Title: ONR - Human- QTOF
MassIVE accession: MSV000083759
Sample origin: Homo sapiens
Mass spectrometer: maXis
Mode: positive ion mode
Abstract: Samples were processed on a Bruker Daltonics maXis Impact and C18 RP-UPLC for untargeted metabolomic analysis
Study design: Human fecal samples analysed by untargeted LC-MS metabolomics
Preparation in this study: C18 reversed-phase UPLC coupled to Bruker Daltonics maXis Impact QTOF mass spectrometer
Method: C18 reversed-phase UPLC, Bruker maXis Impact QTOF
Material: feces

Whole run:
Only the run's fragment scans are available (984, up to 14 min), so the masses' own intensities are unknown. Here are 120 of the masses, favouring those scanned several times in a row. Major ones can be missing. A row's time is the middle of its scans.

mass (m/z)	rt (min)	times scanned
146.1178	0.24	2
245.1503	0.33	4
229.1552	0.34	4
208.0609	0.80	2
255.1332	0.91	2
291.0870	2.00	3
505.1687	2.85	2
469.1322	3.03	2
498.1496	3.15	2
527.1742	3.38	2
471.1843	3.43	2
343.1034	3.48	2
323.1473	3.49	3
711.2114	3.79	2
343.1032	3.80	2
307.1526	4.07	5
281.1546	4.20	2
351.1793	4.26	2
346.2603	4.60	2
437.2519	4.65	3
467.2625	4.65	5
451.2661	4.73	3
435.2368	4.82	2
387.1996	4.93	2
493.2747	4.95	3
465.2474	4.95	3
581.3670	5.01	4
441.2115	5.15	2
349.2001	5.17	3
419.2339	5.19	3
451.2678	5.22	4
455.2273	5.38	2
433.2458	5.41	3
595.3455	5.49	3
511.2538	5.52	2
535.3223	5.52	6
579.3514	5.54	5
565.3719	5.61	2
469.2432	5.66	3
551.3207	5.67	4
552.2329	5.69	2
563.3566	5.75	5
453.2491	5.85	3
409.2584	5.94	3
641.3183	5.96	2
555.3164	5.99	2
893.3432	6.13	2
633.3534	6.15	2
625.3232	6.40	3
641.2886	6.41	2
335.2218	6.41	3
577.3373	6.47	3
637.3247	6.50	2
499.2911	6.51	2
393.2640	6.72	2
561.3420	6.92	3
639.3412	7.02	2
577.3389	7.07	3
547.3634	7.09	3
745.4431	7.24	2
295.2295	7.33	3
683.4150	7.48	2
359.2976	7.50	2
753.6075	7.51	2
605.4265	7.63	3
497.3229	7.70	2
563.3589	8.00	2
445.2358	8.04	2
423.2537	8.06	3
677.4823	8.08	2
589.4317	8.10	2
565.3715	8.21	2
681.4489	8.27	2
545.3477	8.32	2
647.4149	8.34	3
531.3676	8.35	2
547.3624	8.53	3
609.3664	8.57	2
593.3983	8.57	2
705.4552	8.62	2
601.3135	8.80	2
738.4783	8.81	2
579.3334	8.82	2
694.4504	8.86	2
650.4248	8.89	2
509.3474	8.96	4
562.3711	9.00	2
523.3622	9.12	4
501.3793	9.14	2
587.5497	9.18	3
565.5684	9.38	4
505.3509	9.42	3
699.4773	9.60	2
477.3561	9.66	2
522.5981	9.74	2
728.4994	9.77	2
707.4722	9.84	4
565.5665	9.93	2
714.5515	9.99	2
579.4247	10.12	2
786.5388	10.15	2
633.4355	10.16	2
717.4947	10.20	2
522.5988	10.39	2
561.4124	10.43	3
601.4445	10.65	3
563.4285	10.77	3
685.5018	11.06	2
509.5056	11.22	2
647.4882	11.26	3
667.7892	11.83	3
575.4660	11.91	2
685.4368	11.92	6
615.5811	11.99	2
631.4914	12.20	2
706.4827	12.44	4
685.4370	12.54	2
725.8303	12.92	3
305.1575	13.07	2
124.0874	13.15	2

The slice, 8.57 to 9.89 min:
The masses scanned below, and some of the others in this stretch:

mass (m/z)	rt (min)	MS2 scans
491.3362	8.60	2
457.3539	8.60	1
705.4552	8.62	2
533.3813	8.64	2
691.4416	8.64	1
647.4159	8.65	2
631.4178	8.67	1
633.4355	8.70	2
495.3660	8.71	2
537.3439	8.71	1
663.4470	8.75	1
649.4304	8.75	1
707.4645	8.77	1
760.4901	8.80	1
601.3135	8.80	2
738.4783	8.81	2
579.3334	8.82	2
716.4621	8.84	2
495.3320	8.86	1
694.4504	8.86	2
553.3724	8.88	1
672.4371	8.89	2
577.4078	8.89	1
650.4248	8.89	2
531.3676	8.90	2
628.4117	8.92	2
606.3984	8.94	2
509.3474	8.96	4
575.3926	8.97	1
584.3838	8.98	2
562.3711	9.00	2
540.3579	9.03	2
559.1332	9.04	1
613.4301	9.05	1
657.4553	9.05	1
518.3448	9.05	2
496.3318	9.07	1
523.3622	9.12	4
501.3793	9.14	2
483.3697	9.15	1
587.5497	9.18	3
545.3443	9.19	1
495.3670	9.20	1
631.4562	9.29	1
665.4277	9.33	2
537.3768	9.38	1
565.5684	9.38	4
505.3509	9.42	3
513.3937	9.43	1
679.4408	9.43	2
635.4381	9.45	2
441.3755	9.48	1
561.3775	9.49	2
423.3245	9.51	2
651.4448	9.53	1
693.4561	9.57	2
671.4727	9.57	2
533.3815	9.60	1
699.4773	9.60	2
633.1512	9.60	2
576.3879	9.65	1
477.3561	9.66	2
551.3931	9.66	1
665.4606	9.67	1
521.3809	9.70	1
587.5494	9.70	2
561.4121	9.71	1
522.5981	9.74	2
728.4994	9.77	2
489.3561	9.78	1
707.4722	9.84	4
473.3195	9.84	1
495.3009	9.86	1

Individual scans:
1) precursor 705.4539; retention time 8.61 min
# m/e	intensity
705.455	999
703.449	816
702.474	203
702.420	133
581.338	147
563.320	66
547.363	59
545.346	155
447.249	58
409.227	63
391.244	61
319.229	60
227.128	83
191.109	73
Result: No confident formula. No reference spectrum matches.

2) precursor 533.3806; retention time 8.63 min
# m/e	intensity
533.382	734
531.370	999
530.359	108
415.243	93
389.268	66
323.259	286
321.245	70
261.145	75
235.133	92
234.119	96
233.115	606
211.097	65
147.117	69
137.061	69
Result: Tentative composition C30H54NaO6+.

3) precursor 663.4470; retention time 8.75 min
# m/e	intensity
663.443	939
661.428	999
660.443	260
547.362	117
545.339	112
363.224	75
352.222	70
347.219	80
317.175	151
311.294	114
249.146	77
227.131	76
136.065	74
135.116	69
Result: No confident formula. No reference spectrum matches.

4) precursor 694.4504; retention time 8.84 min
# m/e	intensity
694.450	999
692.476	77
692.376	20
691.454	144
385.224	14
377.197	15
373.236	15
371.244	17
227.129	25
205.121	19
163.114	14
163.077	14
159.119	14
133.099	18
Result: No confident formula. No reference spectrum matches.

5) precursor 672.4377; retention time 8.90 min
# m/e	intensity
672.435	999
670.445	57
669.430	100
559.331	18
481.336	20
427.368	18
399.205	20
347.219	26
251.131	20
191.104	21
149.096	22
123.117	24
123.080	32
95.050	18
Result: No confident formula. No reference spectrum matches.

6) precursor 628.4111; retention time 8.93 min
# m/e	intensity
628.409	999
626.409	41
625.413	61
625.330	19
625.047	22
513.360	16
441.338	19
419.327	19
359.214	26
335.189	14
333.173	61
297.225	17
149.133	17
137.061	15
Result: Tentative composition C30H62NO10S+. This scan alone may not settle the call. Confidence 0.77.
Annotated peaks: 137.061 = C8H9O2+; 149.133 = C11H17+; 513.360 = C29H53O5S+; 628.409 = precursor

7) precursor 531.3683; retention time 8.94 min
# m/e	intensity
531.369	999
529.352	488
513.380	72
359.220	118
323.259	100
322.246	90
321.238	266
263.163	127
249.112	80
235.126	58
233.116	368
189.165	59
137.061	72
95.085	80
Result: Ion C30H52NaO6+, likely [M+Na]+ of C30H52O6; structure open. This scan alone may not settle the call. Confidence 0.72.
Annotated peaks: 137.061 = C8H9O2+; 189.165 = C14H21+; 233.116 = C12H18NaO3+; 263.163 = C14H24NaO3+; 359.220 = C20H32NaO4+; 531.369 = precursor

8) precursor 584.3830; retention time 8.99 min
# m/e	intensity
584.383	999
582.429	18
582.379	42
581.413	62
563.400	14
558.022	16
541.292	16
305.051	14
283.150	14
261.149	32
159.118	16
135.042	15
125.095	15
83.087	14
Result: By mass alone: 159.118 C12H15+, 83.087 C6H11+. No confident formula. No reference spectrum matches.

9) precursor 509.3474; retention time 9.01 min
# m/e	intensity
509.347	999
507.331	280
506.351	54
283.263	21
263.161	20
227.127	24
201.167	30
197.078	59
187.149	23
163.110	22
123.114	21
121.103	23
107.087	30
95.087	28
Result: By mass alone: 121.103 C9H13+, 107.087 C8H11+, 95.087 C7H11+. Formula candidates: C27H50NaO7+ 0.33; C24H49N2O9+ 0.25. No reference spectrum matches.

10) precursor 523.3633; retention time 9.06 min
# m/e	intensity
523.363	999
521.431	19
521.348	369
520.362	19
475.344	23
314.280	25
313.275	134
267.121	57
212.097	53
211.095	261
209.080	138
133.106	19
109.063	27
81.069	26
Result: The ion is C28H52NaO7+. Confidence 1.00.
Annotated peaks: 109.063 = C5H10NaO+; 211.095 = C9H16NaO4+; 313.275 = C19H37O3+; 475.344 = C27H48NaO5+ (loss of CH4O2); 523.363 = precursor

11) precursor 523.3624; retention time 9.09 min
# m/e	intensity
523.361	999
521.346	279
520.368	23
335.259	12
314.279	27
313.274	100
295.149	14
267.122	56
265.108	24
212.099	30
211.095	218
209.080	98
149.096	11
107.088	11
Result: The ion is C28H52NaO7+. Confidence 1.00.
Annotated peaks: 107.088 = C8H11+; 209.080 = C9H14NaO4+; 211.095 = C9H16NaO4+; 313.274 = C19H37O3+; 523.361 = precursor

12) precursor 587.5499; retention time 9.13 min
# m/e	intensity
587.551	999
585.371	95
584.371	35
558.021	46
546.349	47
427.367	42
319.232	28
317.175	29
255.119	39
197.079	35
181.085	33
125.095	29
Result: The ion is C36H72N2NaO2+. This ion alone may not settle the call.

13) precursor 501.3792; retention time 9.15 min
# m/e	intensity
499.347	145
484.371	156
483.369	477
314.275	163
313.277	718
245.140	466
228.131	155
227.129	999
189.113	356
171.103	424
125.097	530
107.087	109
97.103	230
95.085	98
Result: Tentative composition C28H53O7+.
Annotated peaks: 95.085 = C7H11+; 97.103 = C7H13+; 107.087 = C8H11+; 125.097 = C8H13O+; 171.103 = C9H15O3+; 189.113 = C9H17O4+; 227.129 = C12H19O4+; 245.140 = C12H21O5+; 313.277 = C19H37O3+; 483.369 = C28H51O6+ (loss of H2O)

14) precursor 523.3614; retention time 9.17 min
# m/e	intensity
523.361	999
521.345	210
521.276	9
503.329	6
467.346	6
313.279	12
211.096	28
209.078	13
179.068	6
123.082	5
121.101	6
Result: Tentative composition C28H52NaO7+.

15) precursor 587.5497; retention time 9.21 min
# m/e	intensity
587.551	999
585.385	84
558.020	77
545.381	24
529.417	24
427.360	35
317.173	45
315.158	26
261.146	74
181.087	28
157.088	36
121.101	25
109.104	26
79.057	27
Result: The ion is C36H72N2NaO2+. This ion alone may not settle the call.

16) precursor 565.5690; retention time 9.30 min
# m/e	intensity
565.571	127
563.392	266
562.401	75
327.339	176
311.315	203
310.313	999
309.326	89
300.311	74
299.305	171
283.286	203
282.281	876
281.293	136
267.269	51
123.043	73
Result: Likely N-[2-(hexadecanoylamino)ethyl]octadecanamide, CCCCCCCCCCCCCCCCCC(=O)NCCNC(=O)CCCCCCCCCCCCCCC or a close isomer (C36H72N2O2, [M+H]+). Confidence 0.72.
Annotated peaks: 123.043 = C7H7O2+; 267.269 = C18H35O+; 282.281 = C18H36NO+; 309.326 = C20H41N2+; 310.313 = C20H40NO+; 327.339 = C20H43N2O+; 565.571 = precursor

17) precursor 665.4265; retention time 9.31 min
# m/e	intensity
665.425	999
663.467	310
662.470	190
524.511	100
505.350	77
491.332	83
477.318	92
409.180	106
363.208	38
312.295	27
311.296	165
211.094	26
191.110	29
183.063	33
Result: Tentative composition C35H62NaO10+. This ion alone may not settle the call.

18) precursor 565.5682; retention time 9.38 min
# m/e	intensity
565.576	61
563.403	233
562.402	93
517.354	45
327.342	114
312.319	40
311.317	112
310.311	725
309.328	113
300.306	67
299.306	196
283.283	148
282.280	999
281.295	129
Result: Likely N-[2-(hexadecanoylamino)ethyl]octadecanamide, CCCCCCCCCCCCCCCCCC(=O)NCCNC(=O)CCCCCCCCCCCCCCC or a close isomer (C36H72N2O2, [M+H]+). Confidence 0.72.
Annotated peaks: 281.295 = C18H37N2+; 282.280 = C18H36NO+; 299.306 = C18H39N2O+; 309.328 = C20H41N2+; 310.311 = C20H40NO+; 327.342 = C20H43N2O+; 565.576 = precursor

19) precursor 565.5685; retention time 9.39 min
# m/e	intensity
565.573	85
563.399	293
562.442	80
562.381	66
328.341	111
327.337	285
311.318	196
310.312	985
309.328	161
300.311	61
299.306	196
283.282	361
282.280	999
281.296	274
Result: Likely N-[2-(hexadecanoylamino)ethyl]octadecanamide, CCCCCCCCCCCCCCCCCC(=O)NCCNC(=O)CCCCCCCCCCCCCCC or a close isomer (C36H72N2O2, [M+H]+). Confidence 0.72.
Annotated peaks: 281.296 = C18H37N2+; 282.280 = C18H36NO+; 299.306 = C18H39N2O+; 309.328 = C20H41N2+; 310.312 = C20H40NO+; 327.337 = C20H43N2O+; 565.573 = precursor

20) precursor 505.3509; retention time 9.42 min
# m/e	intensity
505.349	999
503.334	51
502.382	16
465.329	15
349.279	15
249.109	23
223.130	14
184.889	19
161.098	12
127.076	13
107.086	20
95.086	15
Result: Formula candidates: C25H49N2O8+ 0.16. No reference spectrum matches.

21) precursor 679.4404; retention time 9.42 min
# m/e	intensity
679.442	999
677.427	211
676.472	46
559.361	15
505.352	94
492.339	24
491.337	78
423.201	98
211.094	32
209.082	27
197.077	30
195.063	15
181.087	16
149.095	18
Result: The ion is C36H64NaO10+. This scan alone may not settle the call. Confidence 0.96.
Annotated peaks: 149.095 = C8H14NaO+; 195.063 = C8H12NaO4+; 211.094 = C9H16NaO4+; 423.201 = C20H32NaO8+; 679.442 = precursor

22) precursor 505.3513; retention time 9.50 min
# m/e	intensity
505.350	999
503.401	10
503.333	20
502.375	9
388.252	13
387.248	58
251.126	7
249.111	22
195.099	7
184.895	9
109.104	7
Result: Tentative composition C30H49O6+. This scan alone may not settle the call.

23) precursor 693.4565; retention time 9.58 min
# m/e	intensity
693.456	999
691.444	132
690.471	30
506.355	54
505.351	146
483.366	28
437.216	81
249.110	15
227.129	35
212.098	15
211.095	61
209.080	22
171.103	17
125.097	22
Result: Tentative composition C37H66NaO10+.
Annotated peaks: 125.097 = C8H13O+; 171.103 = C9H15O3+; 209.080 = C9H14NaO4+; 211.095 = C9H16NaO4+; 249.110 = C12H18NaO4+; 437.216 = C21H34NaO8+; 693.456 = precursor

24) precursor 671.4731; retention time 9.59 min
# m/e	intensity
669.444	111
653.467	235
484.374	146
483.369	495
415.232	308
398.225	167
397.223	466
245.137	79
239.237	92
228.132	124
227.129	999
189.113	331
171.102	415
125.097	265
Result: Tentative composition C37H67O10+.
Annotated peaks: 125.097 = C8H13O+; 171.102 = C9H15O3+; 189.113 = C9H17O4+; 227.129 = C12H19O4+; 239.237 = C16H31O+; 397.223 = C21H33O7+; 415.232 = C21H35O8+; 483.369 = C28H51O6+; 653.467 = C37H65O9+ (loss of H2O)

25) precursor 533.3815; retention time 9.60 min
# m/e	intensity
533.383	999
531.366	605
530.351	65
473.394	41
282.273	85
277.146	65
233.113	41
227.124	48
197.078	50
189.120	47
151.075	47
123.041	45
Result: Tentative composition C30H54NaO6+. This scan alone may not settle the call.

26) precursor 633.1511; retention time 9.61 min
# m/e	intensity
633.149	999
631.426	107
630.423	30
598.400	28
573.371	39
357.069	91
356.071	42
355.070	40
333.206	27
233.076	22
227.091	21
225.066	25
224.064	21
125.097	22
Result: Likely siloxane background ion. This scan alone may not settle the call. Confidence 0.93.

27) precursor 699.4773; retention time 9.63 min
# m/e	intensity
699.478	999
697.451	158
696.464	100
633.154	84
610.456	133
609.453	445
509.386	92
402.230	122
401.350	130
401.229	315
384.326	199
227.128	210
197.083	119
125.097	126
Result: Tentative composition C40H68NaO8+. This scan alone may not settle the call. Confidence 0.61.
Annotated peaks: 125.097 = C8H13O+; 197.083 = C10H13O4+; 401.229 = C22H34NaO5+; 699.478 = precursor

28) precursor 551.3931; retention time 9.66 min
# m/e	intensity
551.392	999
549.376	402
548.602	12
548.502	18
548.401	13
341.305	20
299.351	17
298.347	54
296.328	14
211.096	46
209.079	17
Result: Tentative composition C30H56NaO7+.

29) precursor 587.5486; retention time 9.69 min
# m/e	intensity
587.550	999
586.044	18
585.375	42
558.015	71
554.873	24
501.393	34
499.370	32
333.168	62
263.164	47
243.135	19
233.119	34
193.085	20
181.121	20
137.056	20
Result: Tentative composition C36H72N2NaO2+. This ion alone may not settle the call.

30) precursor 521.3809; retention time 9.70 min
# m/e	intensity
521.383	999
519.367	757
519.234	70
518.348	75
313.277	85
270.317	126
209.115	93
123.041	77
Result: Tentative composition C29H54NaO6+. This scan alone may not settle the call.

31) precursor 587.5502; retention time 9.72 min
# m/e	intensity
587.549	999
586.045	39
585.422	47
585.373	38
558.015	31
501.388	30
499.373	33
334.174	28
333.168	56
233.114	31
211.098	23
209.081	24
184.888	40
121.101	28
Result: Tentative composition C36H72N2NaO2+. This ion alone may not settle the call.

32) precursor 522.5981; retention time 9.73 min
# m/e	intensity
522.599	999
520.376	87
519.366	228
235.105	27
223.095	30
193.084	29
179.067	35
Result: The ion is C36H76N+. This scan alone may not settle the call.

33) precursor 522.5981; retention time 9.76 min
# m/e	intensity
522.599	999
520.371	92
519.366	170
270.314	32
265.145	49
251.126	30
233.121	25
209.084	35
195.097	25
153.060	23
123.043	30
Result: Tentative composition C36H76N+. This scan alone may not settle the call.

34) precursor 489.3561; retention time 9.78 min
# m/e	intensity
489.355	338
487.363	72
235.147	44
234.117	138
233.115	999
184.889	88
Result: Ion C28H50NaO5+, likely [M+Na]+ of C28H50O5; structure open. This scan alone may not settle the call. Confidence 0.79.
Annotated peaks: 233.115 = C12H18NaO3+; 489.355 = precursor

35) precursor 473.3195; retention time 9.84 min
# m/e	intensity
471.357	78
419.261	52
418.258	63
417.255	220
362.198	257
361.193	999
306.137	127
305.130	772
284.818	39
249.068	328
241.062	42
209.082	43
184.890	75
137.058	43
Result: Ion C29H46O3P+, likely [M+H]+ of C29H45O3P; structure open. Confidence 0.93. Likely class: Benzene and substituted derivatives.
Annotated peaks: 249.068 = C13H14O3P+; 305.130 = C17H22O3P+; 361.193 = C21H30O3P+; 417.255 = C25H38O3P+ (loss of C4H8)
Possible structures for C29H45O3P [M+H]+ (probability): CC(C)(C)c1ccc(OP(C)(=O)Oc2ccc(C(C)(C)C)cc2C(C)(C)C)c(C(C)(C)C)c1 0.25; bis(2,4-ditert-butylphenyl) methyl phosphite, COP(Oc1ccc(C(C)(C)C)cc1C(C)(C)C)Oc1ccc(C(C)(C)C)cc1C(C)(C)C 0.14; Cc1cc(C(C)(C)C)c(OP(O)Oc2ccc(C(C)(C)C)cc2C(C)(C)C)c(C(C)(C)C)c1 0.11; not listed 0.50

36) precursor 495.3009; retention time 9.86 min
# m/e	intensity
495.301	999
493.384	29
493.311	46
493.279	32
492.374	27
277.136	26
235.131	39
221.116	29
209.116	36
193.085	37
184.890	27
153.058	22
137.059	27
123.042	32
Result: Comes out with scan 35, and the two masses fit one molecule, C29H45O3P, as [M+H]+ there and [M+Na]+ here. So this ion is probably C29H45NaO3P+.

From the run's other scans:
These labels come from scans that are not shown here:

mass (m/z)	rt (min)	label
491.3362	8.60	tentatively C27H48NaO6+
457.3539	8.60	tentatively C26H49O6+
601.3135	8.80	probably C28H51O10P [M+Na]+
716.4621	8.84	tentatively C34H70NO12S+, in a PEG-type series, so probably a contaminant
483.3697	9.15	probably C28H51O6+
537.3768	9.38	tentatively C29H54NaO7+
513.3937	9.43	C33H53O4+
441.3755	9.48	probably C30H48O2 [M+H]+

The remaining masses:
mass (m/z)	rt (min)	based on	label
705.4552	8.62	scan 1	unassigned
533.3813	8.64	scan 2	tentatively C30H54NaO6+
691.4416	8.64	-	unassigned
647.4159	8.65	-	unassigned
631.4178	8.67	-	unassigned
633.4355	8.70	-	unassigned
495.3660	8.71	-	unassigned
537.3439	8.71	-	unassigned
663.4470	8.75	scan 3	unassigned
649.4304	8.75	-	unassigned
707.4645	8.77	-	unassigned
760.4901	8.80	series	probably an ethoxylated polymer, in a series 44.026 Da apart in neutral mass
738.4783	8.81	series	probably an ethoxylated polymer, in a series 44.026 Da apart in neutral mass
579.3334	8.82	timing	probably [M+H]+ of the molecule that gives 601.3135 (C28H51O10P)
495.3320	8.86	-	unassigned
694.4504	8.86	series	probably an ethoxylated polymer, in a series 44.026 Da apart in neutral mass
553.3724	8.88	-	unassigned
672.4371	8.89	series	probably an ethoxylated polymer, in a series 44.026 Da apart in neutral mass
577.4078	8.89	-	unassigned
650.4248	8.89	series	probably an ethoxylated polymer, in a series 44.026 Da apart in neutral mass
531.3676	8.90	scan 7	probably C30H52O6 [M+Na]+
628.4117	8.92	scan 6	tentatively C30H62NO10S+, in a PEG-type series, so probably a contaminant
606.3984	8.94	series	probably an ethoxylated polymer, in a series 44.026 Da apart in neutral mass
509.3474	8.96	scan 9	unassigned
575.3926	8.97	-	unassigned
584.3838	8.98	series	probably an ethoxylated polymer, in a series 44.026 Da apart in neutral mass
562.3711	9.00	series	probably an ethoxylated polymer, in a series 44.026 Da apart in neutral mass
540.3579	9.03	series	probably an ethoxylated polymer, in a series 44.026 Da apart in neutral mass
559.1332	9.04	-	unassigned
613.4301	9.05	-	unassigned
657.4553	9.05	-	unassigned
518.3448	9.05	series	probably an ethoxylated polymer, in a series 44.026 Da apart in neutral mass
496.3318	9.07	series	probably an ethoxylated polymer, in a series 44.026 Da apart in neutral mass
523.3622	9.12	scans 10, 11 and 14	C28H52NaO7+
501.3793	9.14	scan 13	tentatively C28H53O7+
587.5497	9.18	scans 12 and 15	probably C36H72N2NaO2+
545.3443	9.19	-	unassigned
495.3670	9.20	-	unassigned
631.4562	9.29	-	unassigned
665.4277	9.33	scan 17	tentatively C35H62NaO10+
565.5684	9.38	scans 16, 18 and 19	likely N-[2-(hexadecanoylamino)ethyl]octadecanamide or an isomer, C36H72N2O2 [M+H]+, usually a lab contaminant
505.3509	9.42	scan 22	tentatively C30H49O6+
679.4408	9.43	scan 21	probably C36H64NaO10+
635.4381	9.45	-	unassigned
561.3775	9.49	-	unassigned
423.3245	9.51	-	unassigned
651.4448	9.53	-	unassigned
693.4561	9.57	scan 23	tentatively C37H66NaO10+
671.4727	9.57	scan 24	tentatively C37H67O10+
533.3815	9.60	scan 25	tentatively C30H54NaO6+
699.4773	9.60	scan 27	tentatively C40H68NaO8+
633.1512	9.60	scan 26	probably a siloxane background ion
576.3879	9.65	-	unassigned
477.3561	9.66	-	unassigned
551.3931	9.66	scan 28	tentatively C30H56NaO7+
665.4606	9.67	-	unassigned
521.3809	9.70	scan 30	tentatively C29H54NaO6+
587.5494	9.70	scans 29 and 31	tentatively C36H72N2NaO2+
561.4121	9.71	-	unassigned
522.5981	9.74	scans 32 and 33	probably C36H76N+
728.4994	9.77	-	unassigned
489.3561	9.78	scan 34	probably C28H50O5 [M+Na]+
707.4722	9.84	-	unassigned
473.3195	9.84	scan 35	probably C29H45O3P [M+H]+
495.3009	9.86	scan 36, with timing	probably [M+Na]+ of the molecule that gives 473.3195 (C29H45O3P)

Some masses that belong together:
- At 8.80 min, 2 masses probably come from one molecule, C28H51O10P: 601.3135 [M+Na]+ and 579.3334 [M+H]+.
- At 9.84 min, 2 masses probably come from one molecule, C29H45O3P: 473.3195 [M+H]+ and 495.3009 [M+Na]+.